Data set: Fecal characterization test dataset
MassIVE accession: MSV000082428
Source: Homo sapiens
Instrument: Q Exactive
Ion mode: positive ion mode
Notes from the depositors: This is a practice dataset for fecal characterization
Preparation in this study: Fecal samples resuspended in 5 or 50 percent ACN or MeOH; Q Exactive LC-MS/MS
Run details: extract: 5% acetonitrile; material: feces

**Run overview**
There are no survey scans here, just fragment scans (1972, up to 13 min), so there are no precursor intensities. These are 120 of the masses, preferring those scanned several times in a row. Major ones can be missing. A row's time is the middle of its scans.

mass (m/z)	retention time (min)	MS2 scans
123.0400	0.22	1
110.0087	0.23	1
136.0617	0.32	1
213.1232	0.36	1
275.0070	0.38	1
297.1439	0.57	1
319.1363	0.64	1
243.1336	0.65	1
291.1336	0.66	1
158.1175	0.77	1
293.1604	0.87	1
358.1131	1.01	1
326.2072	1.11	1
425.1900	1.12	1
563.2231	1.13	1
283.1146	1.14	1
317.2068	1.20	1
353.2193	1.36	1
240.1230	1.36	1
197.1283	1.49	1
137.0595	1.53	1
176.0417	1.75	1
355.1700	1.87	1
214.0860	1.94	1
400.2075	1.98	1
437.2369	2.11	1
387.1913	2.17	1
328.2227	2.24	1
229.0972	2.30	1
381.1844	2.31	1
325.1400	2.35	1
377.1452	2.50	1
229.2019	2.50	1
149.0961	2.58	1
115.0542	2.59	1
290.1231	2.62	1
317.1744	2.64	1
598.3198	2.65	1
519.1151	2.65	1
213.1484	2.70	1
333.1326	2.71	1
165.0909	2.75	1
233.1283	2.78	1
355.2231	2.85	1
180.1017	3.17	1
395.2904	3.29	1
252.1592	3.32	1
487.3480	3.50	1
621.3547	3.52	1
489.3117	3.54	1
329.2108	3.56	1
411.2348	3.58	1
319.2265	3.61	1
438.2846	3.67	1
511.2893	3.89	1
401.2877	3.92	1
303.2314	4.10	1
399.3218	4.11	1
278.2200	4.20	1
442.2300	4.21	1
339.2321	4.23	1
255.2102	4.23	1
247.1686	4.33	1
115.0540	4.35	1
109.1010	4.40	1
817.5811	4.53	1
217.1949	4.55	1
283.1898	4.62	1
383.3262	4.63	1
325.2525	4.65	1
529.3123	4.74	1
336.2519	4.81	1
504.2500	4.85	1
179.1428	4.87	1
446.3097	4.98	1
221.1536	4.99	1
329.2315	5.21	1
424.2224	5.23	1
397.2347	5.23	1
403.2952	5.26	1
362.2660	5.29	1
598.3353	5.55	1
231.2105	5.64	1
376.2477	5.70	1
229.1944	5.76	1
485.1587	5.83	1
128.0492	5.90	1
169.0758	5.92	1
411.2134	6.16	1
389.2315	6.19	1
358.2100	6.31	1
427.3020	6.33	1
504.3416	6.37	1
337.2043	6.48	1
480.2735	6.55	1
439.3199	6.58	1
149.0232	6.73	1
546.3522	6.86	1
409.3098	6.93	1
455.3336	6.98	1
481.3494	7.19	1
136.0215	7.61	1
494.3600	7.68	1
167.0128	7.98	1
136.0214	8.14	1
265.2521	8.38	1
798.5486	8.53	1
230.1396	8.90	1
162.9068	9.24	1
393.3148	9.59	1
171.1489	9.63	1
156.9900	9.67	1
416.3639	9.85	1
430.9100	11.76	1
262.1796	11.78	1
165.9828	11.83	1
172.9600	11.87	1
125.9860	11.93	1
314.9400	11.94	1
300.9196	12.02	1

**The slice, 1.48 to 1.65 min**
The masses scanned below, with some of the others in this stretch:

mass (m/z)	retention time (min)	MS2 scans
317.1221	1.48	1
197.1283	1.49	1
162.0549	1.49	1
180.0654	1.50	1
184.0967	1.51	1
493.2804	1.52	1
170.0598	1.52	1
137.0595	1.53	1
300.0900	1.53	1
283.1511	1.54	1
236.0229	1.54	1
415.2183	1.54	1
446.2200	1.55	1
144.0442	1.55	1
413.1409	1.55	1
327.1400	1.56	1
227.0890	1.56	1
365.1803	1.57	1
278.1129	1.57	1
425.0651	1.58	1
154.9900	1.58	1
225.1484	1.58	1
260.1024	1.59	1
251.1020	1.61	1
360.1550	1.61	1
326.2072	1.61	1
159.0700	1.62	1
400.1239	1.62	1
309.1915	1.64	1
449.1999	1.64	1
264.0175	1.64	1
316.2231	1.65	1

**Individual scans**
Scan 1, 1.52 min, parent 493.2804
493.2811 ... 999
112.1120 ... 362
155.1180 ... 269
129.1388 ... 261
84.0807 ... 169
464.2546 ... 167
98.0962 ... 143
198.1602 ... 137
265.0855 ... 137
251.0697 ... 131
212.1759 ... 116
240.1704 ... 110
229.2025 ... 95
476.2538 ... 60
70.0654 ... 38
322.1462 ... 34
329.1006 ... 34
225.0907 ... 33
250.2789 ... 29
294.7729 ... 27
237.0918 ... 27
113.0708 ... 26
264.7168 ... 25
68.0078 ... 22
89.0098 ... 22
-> Tentatively O=C1C2c3cc(ccc3OC2c2ccc(O)cc2)C2CC(O)=NCCCN1CCCCNCCCN2 or a related isomer (C28H36N4O4, [M+H]+). (p = 0.52).
Peak assignments:
  493.2811 = C28H37N4O4+ precursor
  476.2538 = C28H34N3O4+ loss of NH3
  464.2546 = C27H34N3O4+ loss of CH3N
  265.0855 = C17H13O3+
  251.0697 = C16H11O3+
  240.1704 = C12H22N3O2+
  237.0918 = C16H13O2+
  229.2025 = C11H25N4O+
  225.0907 = C15H13O2+
  212.1759 = C11H22N3O+
  198.1602 = C10H20N3O+
  155.1180 = C8H15N2O+
  129.1388 = C7H17N2+
  113.0708 = C5H9N2O+
  112.1120 = C7H14N+
  98.0962 = C6H12N+
  84.0807 = C5H10N+
  70.0654 = C4H8N+
Ranked candidates for C28H36N4O4 [M+H]+:
  O=C1C2c3cc(ccc3OC2c2ccc(O)cc2)C2CC(O)=NCCCN1CCCCNCCCN2: 0.36
  O=C1CC2NCCCNCCCCN(CCCN1)C(=O)C1c3c(cccc32)OC1c1ccc(O)cc1: 0.12
  O=C1CC2NCCCNCCCCN(CCCN1)C(=O)C=Cc1ccc(O)c(c1)Oc1ccc2cc1: 0.09
  O=C1CC2NCCCCNCCCN(CCCN1)C(=O)C1c3cc2ccc3OC1c1ccc(O)cc1: 0.06
  not listed: 0.37

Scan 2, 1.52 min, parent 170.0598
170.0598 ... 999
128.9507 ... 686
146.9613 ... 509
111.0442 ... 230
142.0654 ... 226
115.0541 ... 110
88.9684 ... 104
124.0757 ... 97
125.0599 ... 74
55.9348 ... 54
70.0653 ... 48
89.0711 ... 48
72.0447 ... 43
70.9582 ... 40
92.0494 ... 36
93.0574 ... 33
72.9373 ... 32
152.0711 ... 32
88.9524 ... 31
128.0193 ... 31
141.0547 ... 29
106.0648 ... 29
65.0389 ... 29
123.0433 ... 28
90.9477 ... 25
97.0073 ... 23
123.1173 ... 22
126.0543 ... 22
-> The ion is C11H8NO+.

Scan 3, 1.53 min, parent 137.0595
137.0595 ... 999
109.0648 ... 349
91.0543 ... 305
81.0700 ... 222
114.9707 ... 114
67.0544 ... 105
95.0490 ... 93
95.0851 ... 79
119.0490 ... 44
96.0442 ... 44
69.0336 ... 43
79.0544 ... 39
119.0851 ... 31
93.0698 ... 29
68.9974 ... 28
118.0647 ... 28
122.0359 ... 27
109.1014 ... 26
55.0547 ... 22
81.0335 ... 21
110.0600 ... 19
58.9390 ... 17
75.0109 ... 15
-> Ion C8H9O2+, likely [M+H]+ of C8H8O2; structure open. (p = 0.79).
Peak assignments:
  137.0595 = C8H9O2+ precursor
  119.0490 = C8H7O+ loss of H2O
  109.0648 = C7H9O+ loss of CO
  95.0490 = C6H7O+ loss of C2H2O
  93.0698 = C7H9+ loss of CO2
  91.0543 = C7H7+ loss of CH2O2
  81.0700 = C6H9+ loss of C2O2
  81.0335 = C5H5O+ loss of C3H4O
  79.0544 = C6H7+ loss of C2H2O2
  69.0336 = C4H5O+ loss of C4H4O
  68.9974 = C3HO2+ loss of C5H8
  67.0544 = C5H7+ loss of C3H2O2
  55.0547 = C4H7+ loss of C4H2O2
Ranked candidates for C8H8O2 [M+H]+:
  4-ethylcyclohexa-3,5-diene-1,2-dione, CCC1=CC(=O)C(=O)C=C1: 0.05
  3-ethylcyclohexa-3,5-diene-1,2-dione, CCC1=CC=CC(=O)C1=O: 0.05
  2,6-Dimethylbenzoquinone, CC1=CC(=O)C=C(C)C1=O: 0.04
  not listed: 0.86

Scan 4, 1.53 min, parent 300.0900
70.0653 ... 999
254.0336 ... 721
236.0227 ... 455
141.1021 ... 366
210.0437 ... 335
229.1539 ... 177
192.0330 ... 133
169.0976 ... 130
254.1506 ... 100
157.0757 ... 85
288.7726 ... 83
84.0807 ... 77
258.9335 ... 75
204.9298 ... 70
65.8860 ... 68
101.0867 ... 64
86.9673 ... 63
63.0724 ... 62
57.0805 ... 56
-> Low-mass fragments fit 157.0757 C10H9N2+, 84.0807 C5H10N+, 70.0653 C4H8N+.

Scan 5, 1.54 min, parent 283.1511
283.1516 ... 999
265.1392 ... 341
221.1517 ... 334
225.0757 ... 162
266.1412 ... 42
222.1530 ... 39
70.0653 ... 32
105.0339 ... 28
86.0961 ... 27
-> Tentative composition C13H24NaO5+.

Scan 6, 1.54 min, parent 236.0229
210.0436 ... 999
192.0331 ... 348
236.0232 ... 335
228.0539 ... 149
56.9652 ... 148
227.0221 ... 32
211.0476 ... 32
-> Likely calcium adduct ion: CaC9H10NO4+. (p = 0.58)

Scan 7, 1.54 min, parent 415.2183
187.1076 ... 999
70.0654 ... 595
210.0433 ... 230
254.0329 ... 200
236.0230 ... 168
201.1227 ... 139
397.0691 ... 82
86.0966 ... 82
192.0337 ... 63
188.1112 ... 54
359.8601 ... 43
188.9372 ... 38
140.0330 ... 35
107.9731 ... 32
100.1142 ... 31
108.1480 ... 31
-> Ion C18H31N4O7+, likely [M+H]+ of C18H30N4O7; structure open. (p = 0.93).
Peak assignments:
  201.1227 = C9H17N2O3+
  187.1076 = C8H15N2O3+
  86.0966 = C5H12N+
  70.0654 = C4H8N+

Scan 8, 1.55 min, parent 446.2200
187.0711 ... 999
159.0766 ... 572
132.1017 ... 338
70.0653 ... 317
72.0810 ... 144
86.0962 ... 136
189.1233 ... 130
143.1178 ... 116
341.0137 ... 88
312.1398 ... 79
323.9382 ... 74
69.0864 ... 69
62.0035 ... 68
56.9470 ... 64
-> Low-mass fragments fit 159.0766 C6H11N2O3+, 143.1178 C7H15N2O+, 132.1017 C6H14NO2+, 86.0962 C5H12N+, 72.0810 C4H10N+, 70.0653 C4H8N+.

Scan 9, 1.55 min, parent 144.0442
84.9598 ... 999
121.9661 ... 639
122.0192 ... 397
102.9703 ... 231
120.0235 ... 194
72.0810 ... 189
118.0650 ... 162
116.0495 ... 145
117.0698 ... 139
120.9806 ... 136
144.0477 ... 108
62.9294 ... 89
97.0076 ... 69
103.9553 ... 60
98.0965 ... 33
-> The ion is C9H6NO+. This ion alone may not settle the call.

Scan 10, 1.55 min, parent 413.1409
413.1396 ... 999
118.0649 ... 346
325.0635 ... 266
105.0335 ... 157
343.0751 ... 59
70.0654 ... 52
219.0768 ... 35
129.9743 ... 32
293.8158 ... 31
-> Low-mass fragments fit 118.0649 C8H8N+, 70.0654 C4H8N+.

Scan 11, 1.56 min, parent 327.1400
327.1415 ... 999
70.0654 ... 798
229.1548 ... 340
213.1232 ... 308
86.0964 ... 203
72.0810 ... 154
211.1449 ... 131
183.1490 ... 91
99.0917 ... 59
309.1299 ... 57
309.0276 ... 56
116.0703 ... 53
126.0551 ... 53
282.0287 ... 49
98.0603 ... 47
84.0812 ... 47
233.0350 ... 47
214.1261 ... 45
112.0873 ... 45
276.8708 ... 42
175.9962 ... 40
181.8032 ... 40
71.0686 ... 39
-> Low-mass fragments fit 126.0551 C6H8NO2+, 116.0703 C5H10NO2+, 99.0917 C5H11N2+, 98.0603 C5H8NO+, 86.0964 C5H12N+, 84.0812 C5H10N+, 72.0810 C4H10N+, 70.0654 C4H8N+. Candidate ion formulas, none certain: C11H23N2O9+ 0.17.

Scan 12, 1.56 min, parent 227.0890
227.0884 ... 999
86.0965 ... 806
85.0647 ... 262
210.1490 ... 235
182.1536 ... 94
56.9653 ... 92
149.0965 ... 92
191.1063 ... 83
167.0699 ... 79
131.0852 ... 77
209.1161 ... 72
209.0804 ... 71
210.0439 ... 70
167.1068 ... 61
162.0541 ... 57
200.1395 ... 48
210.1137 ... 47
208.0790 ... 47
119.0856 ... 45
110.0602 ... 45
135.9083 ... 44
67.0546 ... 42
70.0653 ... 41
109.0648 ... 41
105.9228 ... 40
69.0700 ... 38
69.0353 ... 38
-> Low-mass fragments fit 110.0602 C6H8NO+, 85.0647 C5H9O+, 70.0653 C4H8N+, 67.0546 C5H7+.

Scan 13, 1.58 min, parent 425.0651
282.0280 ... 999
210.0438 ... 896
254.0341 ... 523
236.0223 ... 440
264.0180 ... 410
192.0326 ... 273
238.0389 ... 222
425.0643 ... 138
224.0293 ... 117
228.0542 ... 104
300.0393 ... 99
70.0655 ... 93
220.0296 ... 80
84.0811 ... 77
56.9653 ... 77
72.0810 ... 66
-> Low-mass fragments fit 84.0811 C5H10N+, 72.0810 C4H10N+, 70.0655 C4H8N+.

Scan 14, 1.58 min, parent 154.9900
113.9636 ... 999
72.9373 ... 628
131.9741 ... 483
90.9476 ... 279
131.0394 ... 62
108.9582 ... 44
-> Likely inorganic or metal-containing ion. (p = 0.80)

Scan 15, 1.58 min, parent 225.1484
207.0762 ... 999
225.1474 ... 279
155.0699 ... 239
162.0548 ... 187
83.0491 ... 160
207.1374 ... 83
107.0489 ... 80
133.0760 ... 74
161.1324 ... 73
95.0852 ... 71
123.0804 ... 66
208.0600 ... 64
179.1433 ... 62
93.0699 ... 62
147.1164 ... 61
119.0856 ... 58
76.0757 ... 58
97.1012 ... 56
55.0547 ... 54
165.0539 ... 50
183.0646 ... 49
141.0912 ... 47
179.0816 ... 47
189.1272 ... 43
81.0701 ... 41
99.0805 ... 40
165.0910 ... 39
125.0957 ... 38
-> Ion C13H21O3+, likely [M+H]+ of C13H20O3; structure open. Some main peaks are unassigned, so the spectrum may be mixed.

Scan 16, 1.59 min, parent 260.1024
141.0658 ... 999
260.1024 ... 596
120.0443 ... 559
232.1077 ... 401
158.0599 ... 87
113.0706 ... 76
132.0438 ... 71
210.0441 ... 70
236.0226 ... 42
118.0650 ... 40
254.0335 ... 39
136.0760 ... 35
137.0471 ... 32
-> Tentative composition C13H14N3O3+. (p = 0.60).
Peak assignments:
  260.1024 = C13H14N3O3+ precursor
  232.1077 = C12H14N3O2+ loss of CO
  158.0599 = C10H8NO+ loss of C3H6N2O2
  141.0658 = C6H9N2O2+ loss of C7H5NO
  132.0438 = C8H6NO+ loss of C5H8N2O2
  120.0443 = C7H6NO+ loss of C6H8N2O2
  113.0706 = C5H9N2O+ loss of C8H5NO2

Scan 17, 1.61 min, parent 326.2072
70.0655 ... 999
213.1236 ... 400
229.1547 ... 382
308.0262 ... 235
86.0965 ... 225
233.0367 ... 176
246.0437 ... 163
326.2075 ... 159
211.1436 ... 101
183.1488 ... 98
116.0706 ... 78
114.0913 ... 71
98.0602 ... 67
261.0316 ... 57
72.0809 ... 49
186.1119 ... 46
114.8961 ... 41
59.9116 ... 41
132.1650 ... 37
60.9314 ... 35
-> Tentatively Ile-Pro-Pro, CCC(C)C(N)C(=O)N1CCCC1C(=O)N1CCCC1C(=O)O or a related isomer (C16H27N3O4, [M+H]+). (p = 0.51).
Peak assignments:
  326.2075 = C16H28N3O4+ precursor
  229.1547 = C11H21N2O3+ loss of C5H7NO
  213.1236 = C10H17N2O3+ loss of C6H11NO
  211.1436 = C11H19N2O2+ loss of C5H9NO2
  186.1119 = C9H16NO3+ loss of C7H12N2O
  183.1488 = C10H19N2O+ loss of C6H9NO3
  116.0706 = C5H10NO2+
  114.0913 = C6H12NO+
  98.0602 = C5H8NO+
  86.0965 = C5H12N+
  72.0809 = C4H10N+
  70.0655 = C4H8N+
Ranked candidates for C16H27N3O4 [M+H]+:
  Ile-Pro-Pro, CCC(C)C(N)C(=O)N1CCCC1C(=O)N1CCCC1C(=O)O: 0.27
  Leu-Pro-Pro, CC(C)CC(N)C(=O)N1CCCC1C(=O)N1CCCC1C(=O)O: 0.21
  not listed: 0.52

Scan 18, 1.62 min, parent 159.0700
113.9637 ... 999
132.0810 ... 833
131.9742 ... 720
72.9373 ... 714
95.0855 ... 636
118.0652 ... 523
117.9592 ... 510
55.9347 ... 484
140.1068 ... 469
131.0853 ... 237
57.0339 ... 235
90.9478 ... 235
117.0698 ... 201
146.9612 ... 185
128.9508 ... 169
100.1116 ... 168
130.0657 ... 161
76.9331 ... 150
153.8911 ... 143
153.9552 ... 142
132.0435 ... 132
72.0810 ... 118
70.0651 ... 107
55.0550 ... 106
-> Low-mass fragments fit 130.0657 C9H8N+, 95.0855 C7H11+, 72.0810 C4H10N+, 70.0651 C4H8N+.

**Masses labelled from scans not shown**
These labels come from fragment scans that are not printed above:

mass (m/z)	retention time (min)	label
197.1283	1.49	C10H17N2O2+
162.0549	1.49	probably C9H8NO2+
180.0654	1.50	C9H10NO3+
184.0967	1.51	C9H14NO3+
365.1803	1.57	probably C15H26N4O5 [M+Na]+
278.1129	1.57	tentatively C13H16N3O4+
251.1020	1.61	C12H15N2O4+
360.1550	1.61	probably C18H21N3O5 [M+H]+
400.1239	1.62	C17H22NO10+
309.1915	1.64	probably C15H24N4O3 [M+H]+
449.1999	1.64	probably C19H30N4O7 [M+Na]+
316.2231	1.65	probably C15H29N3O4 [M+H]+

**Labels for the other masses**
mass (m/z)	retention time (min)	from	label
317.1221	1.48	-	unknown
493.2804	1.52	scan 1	tentatively O=C1C2c3cc(ccc3OC2c2ccc(O)cc2)C2CC(O)=NCCCN1CCCCNCCCN2 or an isomer, C28H36N4O4 [M+H]+
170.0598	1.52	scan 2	probably C11H8NO+
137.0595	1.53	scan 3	probably C8H8O2 [M+H]+
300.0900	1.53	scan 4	unknown
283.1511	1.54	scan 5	tentatively C13H24NaO5+
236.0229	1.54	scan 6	probably a calcium adduct ion
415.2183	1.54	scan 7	probably C18H30N4O7 [M+H]+
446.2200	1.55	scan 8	unknown
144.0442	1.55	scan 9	probably C9H6NO+
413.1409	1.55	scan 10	unknown
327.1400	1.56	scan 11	unknown
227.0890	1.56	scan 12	unknown
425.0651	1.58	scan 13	unknown
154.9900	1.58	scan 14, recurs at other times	probably an inorganic or metal-containing ion (perhaps background, or a peak's tail)
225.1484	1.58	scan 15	probably C13H20O3 [M+H]+ (the spectrum may be mixed)
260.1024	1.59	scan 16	tentatively C13H14N3O3+
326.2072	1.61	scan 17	tentatively Ile-Pro-Pro or an isomer, C16H27N3O4 [M+H]+
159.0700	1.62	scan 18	unknown
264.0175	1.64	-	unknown